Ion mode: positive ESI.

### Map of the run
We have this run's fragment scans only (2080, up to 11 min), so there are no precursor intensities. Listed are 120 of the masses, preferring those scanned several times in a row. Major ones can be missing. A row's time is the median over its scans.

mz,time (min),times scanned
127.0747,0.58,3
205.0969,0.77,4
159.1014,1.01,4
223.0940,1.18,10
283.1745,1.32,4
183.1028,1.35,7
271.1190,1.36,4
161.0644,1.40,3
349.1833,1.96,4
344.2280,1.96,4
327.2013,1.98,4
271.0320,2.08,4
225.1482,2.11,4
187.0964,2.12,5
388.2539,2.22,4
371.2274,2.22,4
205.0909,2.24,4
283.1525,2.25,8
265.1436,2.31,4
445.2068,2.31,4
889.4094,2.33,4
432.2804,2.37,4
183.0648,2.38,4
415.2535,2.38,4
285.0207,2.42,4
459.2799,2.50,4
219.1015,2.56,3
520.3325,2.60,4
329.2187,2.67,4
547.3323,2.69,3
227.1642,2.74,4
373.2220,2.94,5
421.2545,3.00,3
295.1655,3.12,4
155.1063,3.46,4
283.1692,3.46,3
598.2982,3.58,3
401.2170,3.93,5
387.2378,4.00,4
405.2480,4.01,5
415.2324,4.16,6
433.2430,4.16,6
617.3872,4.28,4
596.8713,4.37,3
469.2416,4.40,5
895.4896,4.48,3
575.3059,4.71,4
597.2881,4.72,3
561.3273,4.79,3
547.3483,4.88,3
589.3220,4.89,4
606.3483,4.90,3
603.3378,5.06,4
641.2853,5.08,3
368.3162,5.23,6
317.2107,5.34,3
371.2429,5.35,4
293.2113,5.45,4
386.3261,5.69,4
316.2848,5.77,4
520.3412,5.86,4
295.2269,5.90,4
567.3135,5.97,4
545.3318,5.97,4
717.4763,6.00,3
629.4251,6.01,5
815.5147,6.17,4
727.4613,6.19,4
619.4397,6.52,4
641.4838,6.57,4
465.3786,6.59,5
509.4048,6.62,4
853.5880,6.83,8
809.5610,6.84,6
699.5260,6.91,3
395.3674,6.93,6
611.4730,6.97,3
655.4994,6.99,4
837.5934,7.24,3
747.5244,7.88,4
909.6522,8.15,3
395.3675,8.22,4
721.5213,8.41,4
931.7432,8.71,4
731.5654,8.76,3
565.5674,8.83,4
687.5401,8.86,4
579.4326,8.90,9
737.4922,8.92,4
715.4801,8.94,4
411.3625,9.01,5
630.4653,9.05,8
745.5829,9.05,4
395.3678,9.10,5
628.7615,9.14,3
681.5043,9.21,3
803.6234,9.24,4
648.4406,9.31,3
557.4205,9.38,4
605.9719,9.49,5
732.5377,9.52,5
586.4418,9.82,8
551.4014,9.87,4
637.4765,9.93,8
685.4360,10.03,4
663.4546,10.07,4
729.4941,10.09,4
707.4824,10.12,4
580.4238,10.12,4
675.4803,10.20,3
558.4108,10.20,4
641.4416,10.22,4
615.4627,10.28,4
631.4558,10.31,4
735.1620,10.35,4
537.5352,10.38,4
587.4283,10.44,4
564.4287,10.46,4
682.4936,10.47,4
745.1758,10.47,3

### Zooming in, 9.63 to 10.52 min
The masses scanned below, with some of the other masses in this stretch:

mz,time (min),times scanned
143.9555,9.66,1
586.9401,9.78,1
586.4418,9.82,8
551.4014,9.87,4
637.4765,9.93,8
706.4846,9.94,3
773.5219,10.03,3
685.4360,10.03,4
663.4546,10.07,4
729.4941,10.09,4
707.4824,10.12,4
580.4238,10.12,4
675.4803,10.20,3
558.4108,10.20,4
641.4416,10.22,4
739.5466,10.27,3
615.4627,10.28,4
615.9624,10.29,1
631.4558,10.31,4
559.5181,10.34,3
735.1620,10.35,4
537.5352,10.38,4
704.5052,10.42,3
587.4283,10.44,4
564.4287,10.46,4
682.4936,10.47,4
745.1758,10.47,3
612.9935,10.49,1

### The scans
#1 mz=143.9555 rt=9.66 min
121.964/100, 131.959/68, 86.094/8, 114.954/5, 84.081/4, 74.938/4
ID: Reads as inorganic or metal-containing ion. This scan alone may not settle the call.

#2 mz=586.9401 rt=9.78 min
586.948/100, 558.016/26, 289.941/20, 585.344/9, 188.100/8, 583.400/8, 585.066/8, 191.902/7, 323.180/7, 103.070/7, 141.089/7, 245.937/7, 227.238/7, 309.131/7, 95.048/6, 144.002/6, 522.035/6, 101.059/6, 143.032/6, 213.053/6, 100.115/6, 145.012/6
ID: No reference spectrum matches. No formula scored well. By mass alone: 101.059 C5H9O2+, 95.048 C6H7O+.

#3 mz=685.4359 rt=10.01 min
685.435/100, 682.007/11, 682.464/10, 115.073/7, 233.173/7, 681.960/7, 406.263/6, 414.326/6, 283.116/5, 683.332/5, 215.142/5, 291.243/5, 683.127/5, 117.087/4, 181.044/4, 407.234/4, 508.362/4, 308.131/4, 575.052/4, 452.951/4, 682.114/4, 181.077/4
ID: The ion is C42H63NaO4P+. This ion alone may not settle the call.

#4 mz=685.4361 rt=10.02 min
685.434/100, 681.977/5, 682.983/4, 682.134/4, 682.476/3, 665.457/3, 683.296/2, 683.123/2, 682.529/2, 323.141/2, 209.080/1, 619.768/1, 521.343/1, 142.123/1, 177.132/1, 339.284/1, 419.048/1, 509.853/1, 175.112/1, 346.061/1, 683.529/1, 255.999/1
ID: The ion is C42H63NaO4P+. This ion alone may not settle the call.

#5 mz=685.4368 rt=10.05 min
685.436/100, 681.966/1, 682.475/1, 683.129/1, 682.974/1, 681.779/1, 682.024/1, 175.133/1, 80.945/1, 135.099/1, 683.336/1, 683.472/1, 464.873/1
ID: The ion is C42H63NaO4P+. This ion alone may not settle the call.

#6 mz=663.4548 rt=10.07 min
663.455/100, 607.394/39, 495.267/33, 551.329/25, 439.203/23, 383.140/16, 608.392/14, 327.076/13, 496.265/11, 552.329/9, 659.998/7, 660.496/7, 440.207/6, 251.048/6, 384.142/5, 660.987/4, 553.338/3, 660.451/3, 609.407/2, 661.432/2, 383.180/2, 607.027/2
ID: Likely Tris(2,4-di-tert-butylphenyl)phosphate, CC(C)(C)c1ccc(OP(=O)(Oc2ccc(C(C)(C)C)cc2C(C)(C)C)Oc2ccc(C(C)(C)C)cc2C(C)(C)C)c(C(C)(C)C)c1 (C42H63O4P, [M+H]+).

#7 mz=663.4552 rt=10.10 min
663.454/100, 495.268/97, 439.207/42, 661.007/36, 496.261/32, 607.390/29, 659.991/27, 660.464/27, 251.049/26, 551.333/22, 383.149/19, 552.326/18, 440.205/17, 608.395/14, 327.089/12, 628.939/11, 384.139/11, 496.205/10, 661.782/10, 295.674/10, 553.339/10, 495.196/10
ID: Tentative composition C42H64O4P+.

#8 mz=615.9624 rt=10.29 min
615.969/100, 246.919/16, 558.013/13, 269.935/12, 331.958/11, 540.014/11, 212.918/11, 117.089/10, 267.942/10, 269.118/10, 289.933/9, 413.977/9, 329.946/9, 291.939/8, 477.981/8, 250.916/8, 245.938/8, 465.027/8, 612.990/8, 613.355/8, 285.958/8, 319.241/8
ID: Reads as inorganic or metal-containing ion.

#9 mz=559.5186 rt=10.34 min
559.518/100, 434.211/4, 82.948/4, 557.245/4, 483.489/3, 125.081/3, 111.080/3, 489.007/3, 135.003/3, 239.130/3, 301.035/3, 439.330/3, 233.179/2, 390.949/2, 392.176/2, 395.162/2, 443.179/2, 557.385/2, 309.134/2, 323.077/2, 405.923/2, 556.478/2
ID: Tentative composition C34H68N2NaO2+. This ion alone may not settle the call.

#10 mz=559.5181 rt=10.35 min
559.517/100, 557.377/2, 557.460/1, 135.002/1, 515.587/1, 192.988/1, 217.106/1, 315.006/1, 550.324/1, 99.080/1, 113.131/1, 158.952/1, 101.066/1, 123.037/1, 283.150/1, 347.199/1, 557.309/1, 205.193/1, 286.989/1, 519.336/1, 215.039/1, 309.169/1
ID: Tentative composition C34H68N2NaO2+. This ion alone may not settle the call.

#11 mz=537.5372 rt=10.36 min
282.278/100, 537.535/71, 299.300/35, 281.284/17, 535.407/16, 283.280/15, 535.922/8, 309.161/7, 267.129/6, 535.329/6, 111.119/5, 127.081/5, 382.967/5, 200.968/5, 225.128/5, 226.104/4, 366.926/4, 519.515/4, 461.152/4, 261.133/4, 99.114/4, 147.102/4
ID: Likely formula C34H68N2O2 ([M+H]+, ion C34H69N2O2+). This scan alone may not settle the call.
Peak formulas, by exact mass: 537.535 = C34H69N2O2+ precursor; 282.278 = C18H36NO+
Chance of each structure for C34H68N2O2 [M+H]+: N-[2-(hexadecanoylamino)ethyl]hexadecanamide, CCCCCCCCCCCCCCCC(=O)NCCNC(=O)CCCCCCCCCCCCCCC: 31%; 2-hexyl-N-[2-(2-hexyldecanoylamino)ethyl]decanamide, CCCCCCCCC(CCCCCC)C(=O)NCCNC(=O)C(CCCCCC)CCCCCCCC: 4%; none of these: 65%

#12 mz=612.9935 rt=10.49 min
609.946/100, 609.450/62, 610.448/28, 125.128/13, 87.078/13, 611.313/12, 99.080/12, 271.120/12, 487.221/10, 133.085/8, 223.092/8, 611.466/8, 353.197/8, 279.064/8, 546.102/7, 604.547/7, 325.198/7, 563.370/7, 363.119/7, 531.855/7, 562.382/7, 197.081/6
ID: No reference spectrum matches. No formula scored well. By mass alone: 133.085 C6H13O3+, 99.080 C6H11O+.

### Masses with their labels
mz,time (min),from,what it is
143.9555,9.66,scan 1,probably an inorganic or metal-containing ion
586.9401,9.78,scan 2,no label
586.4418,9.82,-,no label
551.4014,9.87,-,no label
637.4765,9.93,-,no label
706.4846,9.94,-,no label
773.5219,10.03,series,"likely an ethoxylated polymer, in a series with steps of C2H4O"
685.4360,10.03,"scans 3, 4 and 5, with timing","probably [M+Na]+ of the molecule that gives 663.4546 (likely Tris(2,4-di-tert-butylphenyl)phosphate), usually a lab contaminant"
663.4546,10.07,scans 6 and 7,"likely Tris(2,4-di-tert-butylphenyl)phosphate, C42H63O4P [M+H]+, usually a lab contaminant"
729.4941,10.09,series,"likely an ethoxylated polymer, in a series with steps of C2H4O"
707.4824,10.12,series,"likely an ethoxylated polymer, in a series with steps of C2H4O"
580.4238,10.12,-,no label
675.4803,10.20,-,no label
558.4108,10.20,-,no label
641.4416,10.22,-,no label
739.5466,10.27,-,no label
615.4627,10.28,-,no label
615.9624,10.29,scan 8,probably an inorganic or metal-containing ion
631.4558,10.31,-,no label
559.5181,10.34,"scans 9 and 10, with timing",probably [M+Na]+ of the molecule that gives 537.5352 (C34H68N2O2)
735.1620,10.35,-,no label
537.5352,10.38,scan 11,probably C34H68N2O2 [M+H]+
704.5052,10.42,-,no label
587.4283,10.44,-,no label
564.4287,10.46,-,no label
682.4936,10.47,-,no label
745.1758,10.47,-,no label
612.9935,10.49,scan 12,no label

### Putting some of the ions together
- At 10.07 min, 2 masses probably come from one molecule, likely Tris(2,4-di-tert-butylphenyl)phosphate (C42H63O4P), usually a lab contaminant: 663.4546 [M+H]+ and 685.4360 [M+Na]+.
- At 10.38 min, 2 masses probably come from one molecule, C34H68N2O2: 537.5352 [M+H]+ and 559.5181 [M+Na]+.